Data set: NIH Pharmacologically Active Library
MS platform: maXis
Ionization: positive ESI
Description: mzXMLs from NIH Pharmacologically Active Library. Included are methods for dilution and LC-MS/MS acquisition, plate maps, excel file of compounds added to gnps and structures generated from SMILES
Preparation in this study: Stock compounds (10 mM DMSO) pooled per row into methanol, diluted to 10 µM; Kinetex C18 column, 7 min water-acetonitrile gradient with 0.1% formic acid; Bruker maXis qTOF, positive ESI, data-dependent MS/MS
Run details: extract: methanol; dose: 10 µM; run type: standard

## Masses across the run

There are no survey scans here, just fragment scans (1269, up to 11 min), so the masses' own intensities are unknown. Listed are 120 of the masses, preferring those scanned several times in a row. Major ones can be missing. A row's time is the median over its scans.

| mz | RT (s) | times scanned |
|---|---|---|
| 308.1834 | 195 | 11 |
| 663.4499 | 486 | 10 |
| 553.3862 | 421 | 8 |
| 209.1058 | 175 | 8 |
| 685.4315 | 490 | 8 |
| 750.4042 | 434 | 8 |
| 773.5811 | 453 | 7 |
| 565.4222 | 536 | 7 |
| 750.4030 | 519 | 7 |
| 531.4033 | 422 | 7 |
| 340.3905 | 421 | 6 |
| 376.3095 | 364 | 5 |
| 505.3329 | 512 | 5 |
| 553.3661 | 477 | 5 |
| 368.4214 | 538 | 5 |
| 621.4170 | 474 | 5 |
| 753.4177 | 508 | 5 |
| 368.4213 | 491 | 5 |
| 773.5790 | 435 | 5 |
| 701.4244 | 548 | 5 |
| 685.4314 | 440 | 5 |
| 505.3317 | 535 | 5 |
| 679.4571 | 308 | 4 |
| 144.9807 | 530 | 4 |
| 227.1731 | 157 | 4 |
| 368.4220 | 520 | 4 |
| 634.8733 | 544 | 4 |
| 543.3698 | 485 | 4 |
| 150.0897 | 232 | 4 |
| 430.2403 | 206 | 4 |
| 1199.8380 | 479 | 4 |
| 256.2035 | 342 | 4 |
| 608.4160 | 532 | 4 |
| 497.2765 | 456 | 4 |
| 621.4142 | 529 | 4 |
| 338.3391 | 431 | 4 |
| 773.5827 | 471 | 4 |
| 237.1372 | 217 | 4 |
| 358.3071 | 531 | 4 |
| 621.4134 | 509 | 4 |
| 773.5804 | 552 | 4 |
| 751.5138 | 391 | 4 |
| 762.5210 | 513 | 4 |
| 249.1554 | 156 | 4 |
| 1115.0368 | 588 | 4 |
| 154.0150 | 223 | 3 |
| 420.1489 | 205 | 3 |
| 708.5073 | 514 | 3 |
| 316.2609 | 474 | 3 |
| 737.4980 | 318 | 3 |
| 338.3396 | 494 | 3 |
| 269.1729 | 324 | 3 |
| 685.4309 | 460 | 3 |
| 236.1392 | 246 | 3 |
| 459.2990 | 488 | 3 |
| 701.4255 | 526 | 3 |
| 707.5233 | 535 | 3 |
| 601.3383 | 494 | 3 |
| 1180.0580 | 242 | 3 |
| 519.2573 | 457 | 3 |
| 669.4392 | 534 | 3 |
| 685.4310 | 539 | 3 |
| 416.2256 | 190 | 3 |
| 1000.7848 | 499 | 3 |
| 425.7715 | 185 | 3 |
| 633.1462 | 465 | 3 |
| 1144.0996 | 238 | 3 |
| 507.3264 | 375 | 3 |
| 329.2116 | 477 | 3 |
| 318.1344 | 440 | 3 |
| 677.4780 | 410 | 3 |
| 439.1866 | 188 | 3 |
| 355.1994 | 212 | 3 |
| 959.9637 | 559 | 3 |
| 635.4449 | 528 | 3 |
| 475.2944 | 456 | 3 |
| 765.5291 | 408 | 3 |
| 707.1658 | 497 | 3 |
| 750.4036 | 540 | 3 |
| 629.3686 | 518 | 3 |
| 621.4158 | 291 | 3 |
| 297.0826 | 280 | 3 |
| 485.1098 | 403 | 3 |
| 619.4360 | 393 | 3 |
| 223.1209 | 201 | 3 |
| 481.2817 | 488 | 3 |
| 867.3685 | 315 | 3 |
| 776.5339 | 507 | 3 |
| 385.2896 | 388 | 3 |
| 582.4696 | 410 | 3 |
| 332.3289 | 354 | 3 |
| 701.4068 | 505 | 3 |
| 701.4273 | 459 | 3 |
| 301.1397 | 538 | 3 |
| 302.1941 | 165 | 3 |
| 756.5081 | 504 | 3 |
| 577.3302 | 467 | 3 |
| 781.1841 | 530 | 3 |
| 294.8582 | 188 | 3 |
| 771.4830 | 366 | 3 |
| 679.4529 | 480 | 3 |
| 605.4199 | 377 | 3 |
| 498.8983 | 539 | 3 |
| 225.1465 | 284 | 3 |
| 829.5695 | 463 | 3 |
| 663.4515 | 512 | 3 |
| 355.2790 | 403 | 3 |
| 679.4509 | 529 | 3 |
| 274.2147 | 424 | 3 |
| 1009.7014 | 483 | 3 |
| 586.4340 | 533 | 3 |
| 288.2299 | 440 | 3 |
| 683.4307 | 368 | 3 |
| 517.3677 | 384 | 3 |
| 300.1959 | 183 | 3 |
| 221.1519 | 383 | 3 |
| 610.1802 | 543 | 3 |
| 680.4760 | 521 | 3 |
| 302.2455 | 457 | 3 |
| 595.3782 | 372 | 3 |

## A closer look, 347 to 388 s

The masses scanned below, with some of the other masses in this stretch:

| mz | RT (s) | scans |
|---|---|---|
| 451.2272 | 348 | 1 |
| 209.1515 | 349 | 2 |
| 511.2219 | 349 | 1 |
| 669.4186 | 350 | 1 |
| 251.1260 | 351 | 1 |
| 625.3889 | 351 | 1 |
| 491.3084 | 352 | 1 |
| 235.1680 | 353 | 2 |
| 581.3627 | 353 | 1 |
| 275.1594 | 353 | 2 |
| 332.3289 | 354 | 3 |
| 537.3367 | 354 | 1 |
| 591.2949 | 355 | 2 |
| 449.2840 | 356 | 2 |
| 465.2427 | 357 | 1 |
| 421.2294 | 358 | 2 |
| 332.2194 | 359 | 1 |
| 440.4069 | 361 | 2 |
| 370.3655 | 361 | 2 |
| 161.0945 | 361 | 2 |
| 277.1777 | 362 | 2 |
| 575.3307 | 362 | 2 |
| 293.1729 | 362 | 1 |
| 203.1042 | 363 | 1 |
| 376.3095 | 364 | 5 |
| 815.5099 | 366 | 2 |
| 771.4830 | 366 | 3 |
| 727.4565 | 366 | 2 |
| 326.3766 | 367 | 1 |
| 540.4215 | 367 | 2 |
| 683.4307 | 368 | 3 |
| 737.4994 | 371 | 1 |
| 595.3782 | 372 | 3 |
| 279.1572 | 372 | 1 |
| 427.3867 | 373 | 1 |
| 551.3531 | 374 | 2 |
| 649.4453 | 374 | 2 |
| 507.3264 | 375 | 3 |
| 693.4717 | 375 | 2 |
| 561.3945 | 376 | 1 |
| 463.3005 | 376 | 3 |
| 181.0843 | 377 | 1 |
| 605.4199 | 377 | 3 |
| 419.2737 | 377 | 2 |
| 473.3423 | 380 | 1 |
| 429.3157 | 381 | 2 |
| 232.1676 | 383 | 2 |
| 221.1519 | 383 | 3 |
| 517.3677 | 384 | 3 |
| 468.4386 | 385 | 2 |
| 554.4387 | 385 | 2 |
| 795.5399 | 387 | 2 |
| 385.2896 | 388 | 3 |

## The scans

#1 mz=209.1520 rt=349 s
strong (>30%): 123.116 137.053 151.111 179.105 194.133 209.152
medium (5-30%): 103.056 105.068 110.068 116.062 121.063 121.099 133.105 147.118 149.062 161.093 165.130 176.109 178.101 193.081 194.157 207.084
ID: Best ion formula, uncertain: C13H21O2+. A better scan would help confirm this. Much of the strong signal is not assigned to this ion.

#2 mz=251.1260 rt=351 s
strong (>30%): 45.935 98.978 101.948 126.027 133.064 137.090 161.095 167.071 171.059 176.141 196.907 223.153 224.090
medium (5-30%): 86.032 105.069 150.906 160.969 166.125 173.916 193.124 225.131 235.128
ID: Best ion formula, uncertain: C14H19O4+. A better scan would help confirm this. Much of the strong signal is not assigned to this ion.

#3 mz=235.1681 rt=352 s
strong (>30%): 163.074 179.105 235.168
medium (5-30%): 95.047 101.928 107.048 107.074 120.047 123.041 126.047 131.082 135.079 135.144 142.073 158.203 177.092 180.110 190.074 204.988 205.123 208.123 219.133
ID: Ion C15H23O2+, likely [M+H]+ of C15H22O2; structure open. Confidence 0.80.
Peak formulas, by exact mass:
  235.168: precursor
  205.123: C13H17O2+
  179.105: C11H15O2+
  177.092: C11H13O2+
  163.074: C10H11O2+
  135.079: C9H11O+
  107.048: C7H7O+
  95.047: C6H7O+

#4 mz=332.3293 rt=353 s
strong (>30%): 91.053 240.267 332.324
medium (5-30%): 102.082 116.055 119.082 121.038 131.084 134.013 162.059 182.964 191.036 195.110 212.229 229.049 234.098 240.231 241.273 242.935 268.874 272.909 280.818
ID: Tentatively Benzyl-dimethyl-tetradecylammonium, CCCCCCCCCCCCCC[N+](C)(C)Cc1ccccc1 or a related isomer (C23H42N, [M]+). Much of the strong signal is not assigned to this ion.

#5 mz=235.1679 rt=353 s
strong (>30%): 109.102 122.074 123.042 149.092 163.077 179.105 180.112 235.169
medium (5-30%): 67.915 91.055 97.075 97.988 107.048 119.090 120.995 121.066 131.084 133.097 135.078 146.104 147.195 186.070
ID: Best ion formula, uncertain: C15H23O2+. Much of the strong signal is not assigned to this ion.

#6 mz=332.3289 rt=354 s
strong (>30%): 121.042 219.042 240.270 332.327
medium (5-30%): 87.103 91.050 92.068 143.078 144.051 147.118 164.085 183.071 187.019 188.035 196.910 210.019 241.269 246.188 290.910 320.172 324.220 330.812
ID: Likely Benzyl-dimethyl-tetradecylammonium, CCCCCCCCCCCCCC[N+](C)(C)Cc1ccccc1 or a close isomer (C23H42N, [M]+). Much of the strong signal is not assigned to this ion.

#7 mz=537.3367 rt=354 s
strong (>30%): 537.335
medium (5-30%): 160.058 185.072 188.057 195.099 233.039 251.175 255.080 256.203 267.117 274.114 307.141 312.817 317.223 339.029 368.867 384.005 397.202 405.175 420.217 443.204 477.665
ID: Best ion formula, uncertain: C28H50NaO8+. A better scan would help confirm this. Much of the strong signal is not assigned to this ion.

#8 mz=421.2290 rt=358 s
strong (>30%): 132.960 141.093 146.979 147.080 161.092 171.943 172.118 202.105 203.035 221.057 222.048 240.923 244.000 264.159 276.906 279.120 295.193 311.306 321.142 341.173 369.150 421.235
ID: Best ion formula, uncertain: C18H39NaO7P+. Much of the strong signal is not assigned to this ion.

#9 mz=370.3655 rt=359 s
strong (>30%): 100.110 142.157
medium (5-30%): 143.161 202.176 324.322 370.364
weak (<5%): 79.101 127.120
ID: Best ion formula, uncertain: C23H48NO2+. A better scan would help confirm this. Confidence 0.77.
Peak formulas, by exact mass:
  370.364: precursor
  324.322: C21H42NO+
  142.157: C9H20N+
  100.110: C6H14N+

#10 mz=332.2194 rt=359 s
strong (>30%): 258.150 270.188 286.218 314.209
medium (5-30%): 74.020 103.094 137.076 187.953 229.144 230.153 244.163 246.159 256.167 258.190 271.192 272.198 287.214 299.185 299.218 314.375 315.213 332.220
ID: Best ion formula, uncertain: C20H30NO3+. A better scan would help confirm this. Confidence 0.73.
Peak formulas, by exact mass:
  332.220: precursor
  314.209: C20H28NO2+
  286.218: C19H28NO+
  272.198: C18H26NO+
  258.150: C16H20NO2+
  256.167: C17H22NO+
  230.153: C15H20NO+

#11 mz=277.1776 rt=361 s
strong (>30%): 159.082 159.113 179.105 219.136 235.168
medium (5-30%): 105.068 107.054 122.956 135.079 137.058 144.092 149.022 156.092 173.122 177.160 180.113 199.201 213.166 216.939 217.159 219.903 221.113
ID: Best ion formula, uncertain: C17H25O3+. A better scan would help confirm this. Confidence 0.75.
Peak formulas, by exact mass:
  235.168: C15H23O2+
  219.136: C14H19O2+
  217.159: C15H21O+
  179.105: C11H15O2+
  159.082: C11H11O+
  149.022: C8H5O3+
  137.058: C8H9O2+
  135.079: C9H11O+
  105.068: C8H9+

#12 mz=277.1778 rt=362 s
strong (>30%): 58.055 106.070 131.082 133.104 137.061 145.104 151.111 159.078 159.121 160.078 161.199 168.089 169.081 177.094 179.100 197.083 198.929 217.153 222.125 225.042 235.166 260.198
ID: Best ion formula, uncertain: C17H25O3+. A better scan would help confirm this. Much of the strong signal is not assigned to this ion.

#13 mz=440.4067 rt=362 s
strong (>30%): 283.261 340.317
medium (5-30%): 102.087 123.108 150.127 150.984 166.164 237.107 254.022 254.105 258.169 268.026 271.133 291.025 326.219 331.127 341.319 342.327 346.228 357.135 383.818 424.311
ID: Best ion formula, uncertain: C27H54NO3+. A better scan would help confirm this. Much of the strong signal is not assigned to this ion.

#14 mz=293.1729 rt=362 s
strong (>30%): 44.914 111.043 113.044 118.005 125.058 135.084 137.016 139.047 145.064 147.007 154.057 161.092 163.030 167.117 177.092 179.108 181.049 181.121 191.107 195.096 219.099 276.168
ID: Best ion formula, uncertain: C17H25O4+. A better scan would help confirm this. Much of the strong signal is not assigned to this ion.

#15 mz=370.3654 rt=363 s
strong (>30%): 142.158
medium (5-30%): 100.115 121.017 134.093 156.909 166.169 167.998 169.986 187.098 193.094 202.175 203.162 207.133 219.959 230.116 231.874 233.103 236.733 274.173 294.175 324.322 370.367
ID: Best ion formula, uncertain: C23H48NO2+. A better scan would help confirm this. Confidence 0.78.
Peak formulas, by exact mass:
  370.367: precursor
  324.322: C21H42NO+
  142.158: C9H20N+

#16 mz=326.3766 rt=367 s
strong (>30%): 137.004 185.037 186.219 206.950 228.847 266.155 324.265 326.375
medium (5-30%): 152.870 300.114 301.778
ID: Best ion formula, uncertain: C22H48N+. A better scan would help confirm this. Much of the strong signal is not assigned to this ion.

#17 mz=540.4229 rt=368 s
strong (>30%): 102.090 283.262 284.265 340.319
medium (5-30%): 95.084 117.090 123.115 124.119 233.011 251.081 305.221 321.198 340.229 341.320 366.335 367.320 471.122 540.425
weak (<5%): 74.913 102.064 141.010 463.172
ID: Ion C31H58NO6+, likely [M+H]+ of C31H57NO6; structure open. Confidence 0.78. Likely class: Fatty Acyls.
Ranked candidates for C31H57NO6 [M+H]+:
  CCCCCCCCCCCCCCCC(=O)OCCN1C(C)(C)CC(OC(=O)CCC(=O)O)CC1(C)C (in silico), p=23%
  something else, p=77%
Peak formulas, by exact mass:
  540.425: precursor
  367.320: C23H43O3+
  366.335: C23H44NO2+
  340.319: C21H42NO2+
  283.262: C18H35O2+
  123.115: C9H15+
  117.090: C6H13O2+
  102.090: C5H12NO+
  95.084: C7H11+

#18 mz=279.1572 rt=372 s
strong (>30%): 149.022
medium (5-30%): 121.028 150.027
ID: Ion C16H23O4+, likely [M+H]+ of C16H22O4; structure open. A better scan would help confirm this. Confidence 0.73.
Peak formulas, by exact mass:
  149.022: C8H5O3+
  121.028: C7H5O2+

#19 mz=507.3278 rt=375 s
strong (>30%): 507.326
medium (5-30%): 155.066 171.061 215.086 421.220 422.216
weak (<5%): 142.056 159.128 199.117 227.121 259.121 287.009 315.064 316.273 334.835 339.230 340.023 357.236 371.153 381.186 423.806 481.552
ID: Best ion formula, uncertain: C29H47O7+. A better scan would help confirm this.

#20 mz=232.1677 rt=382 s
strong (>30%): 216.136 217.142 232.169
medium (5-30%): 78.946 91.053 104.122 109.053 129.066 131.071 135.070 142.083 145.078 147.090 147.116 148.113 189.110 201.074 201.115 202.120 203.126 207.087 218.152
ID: Best ion formula, uncertain: C15H22NO+. A better scan would help confirm this.

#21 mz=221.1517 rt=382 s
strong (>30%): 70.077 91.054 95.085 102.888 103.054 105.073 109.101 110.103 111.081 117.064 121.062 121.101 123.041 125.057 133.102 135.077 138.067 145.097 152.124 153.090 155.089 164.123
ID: Best ion formula, uncertain: C14H21O2+. A better scan would help confirm this. Much of the strong signal is not assigned to this ion.

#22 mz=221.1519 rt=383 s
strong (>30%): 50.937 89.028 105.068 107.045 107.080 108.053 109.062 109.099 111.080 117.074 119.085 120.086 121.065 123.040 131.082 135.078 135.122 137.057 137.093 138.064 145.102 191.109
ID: Best ion formula, uncertain: C14H21O2+. Much of the strong signal is not assigned to this ion.

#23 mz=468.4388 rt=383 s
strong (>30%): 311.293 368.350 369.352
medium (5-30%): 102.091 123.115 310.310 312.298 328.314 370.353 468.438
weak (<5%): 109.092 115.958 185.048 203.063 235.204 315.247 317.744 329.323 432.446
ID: Tentatively CCCCCCCCCCCCCCCCCC(=O)OCCN1C(C)(C)CC(O)CC1(C)C or a related isomer (C29H57NO3, [M+H]+). Confidence 0.59. Likely class: Fatty Acyls.
Peak formulas, by exact mass:
  468.438: precursor
  368.350: C23H46NO2+
  311.293: C20H39O2+
  310.310: C20H40NO+
  235.204: C16H27O+
  123.115: C9H15+
  102.091: C5H12NO+

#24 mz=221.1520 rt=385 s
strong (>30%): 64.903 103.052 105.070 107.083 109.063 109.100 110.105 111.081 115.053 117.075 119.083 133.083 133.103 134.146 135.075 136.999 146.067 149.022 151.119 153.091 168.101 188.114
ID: Best ion formula, uncertain: C14H21O2+. A better scan would help confirm this. Much of the strong signal is not assigned to this ion.

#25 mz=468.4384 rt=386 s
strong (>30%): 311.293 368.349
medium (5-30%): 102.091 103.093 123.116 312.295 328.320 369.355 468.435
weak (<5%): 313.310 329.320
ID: Tentatively CCCCCCCCCCCCCCCCCC(=O)OCCN1C(C)(C)CC(O)CC1(C)C or a related isomer (C29H57NO3, [M+H]+). Confidence 0.61. Likely class: Fatty Acyls.
Peak formulas, by exact mass:
  468.435: precursor
  368.349: C23H46NO2+
  328.320: C20H42NO2+
  313.310: C20H41O2+
  311.293: C20H39O2+
  123.116: C9H15+
  102.091: C5H12NO+

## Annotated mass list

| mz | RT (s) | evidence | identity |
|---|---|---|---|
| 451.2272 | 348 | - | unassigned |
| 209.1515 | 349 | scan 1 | tentatively C13H21O2+ (the spectrum may be mixed) |
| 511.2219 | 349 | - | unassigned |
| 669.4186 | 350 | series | likely a PEG-type polymer or detergent, in a series with steps of C2H4O |
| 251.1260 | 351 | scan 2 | tentatively C14H19O4+ (the spectrum may be mixed) |
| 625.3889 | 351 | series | likely a PEG-type polymer or detergent, in a series with steps of C2H4O |
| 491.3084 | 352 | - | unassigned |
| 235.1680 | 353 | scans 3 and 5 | probably C15H22O2 [M+H]+ |
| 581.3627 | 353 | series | likely a PEG-type polymer or detergent, in a series with steps of C2H4O |
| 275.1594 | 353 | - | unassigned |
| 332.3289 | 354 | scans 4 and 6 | likely Benzyl-dimethyl-tetradecylammonium or an isomer, C23H42N [M]+ (the spectrum may be mixed), usually a lab contaminant |
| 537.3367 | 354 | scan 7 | tentatively C28H50NaO8+ (the spectrum may be mixed), in a PEG-type series, so probably a contaminant |
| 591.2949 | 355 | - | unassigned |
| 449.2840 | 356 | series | likely a PEG-type polymer or detergent, in a series with steps of C2H4O |
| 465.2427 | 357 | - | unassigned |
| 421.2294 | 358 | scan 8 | tentatively C18H39NaO7P+ (the spectrum may be mixed) |
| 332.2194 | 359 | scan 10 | tentatively C20H30NO3+ |
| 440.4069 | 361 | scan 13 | tentatively C27H54NO3+ (the spectrum may be mixed) |
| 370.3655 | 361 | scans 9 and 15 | tentatively C23H48NO2+ |
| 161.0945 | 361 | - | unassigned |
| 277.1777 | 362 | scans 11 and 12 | tentatively C17H25O3+ |
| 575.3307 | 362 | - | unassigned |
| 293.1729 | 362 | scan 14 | tentatively C17H25O4+ (the spectrum may be mixed) |
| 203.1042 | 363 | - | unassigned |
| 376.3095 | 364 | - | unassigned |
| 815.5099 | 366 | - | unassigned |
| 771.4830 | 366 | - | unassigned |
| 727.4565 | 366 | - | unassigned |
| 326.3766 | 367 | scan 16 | tentatively C22H48N+ (the spectrum may be mixed) |
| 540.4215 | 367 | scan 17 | probably C31H57NO6 [M+H]+ |
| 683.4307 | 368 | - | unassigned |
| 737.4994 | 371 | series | likely a PEG-type polymer or detergent, in a series with steps of C2H4O |
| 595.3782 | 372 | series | likely a PEG-type polymer or detergent, in a series with steps of C2H4O |
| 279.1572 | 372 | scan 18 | probably C16H22O4 [M+H]+ |
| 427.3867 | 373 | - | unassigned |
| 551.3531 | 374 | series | likely a PEG-type polymer or detergent, in a series with steps of C2H4O |
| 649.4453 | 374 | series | likely a PEG-type polymer or detergent, in a series with steps of C2H4O |
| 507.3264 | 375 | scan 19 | tentatively C29H47O7+, in a PEG-type series, so probably a contaminant |
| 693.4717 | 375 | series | likely a PEG-type polymer or detergent, in a series with steps of C2H4O |
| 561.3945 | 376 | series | likely a PEG-type polymer or detergent, in a series with steps of C2H4O |
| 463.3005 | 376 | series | likely a PEG-type polymer or detergent, in a series with steps of C2H4O |
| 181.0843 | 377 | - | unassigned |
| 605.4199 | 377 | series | likely a PEG-type polymer or detergent, in a series with steps of C2H4O |
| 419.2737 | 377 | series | likely a PEG-type polymer or detergent, in a series with steps of C2H4O |
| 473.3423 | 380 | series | likely a PEG-type polymer or detergent, in a series with steps of C2H4O |
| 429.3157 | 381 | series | likely a PEG-type polymer or detergent, in a series with steps of C2H4O |
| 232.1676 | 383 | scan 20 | tentatively C15H22NO+ |
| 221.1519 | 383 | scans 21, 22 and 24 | tentatively C14H21O2+ (the spectrum may be mixed) |
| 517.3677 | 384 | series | likely a PEG-type polymer or detergent, in a series with steps of C2H4O |
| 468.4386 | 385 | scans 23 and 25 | tentatively CCCCCCCCCCCCCCCCCC(=O)OCCN1C(C)(C)CC(O)CC1(C)C or an isomer, C29H57NO3 [M+H]+, usually a lab contaminant |
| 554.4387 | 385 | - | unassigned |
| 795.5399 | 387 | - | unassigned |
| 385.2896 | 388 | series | likely a PEG-type polymer or detergent, in a series with steps of C2H4O |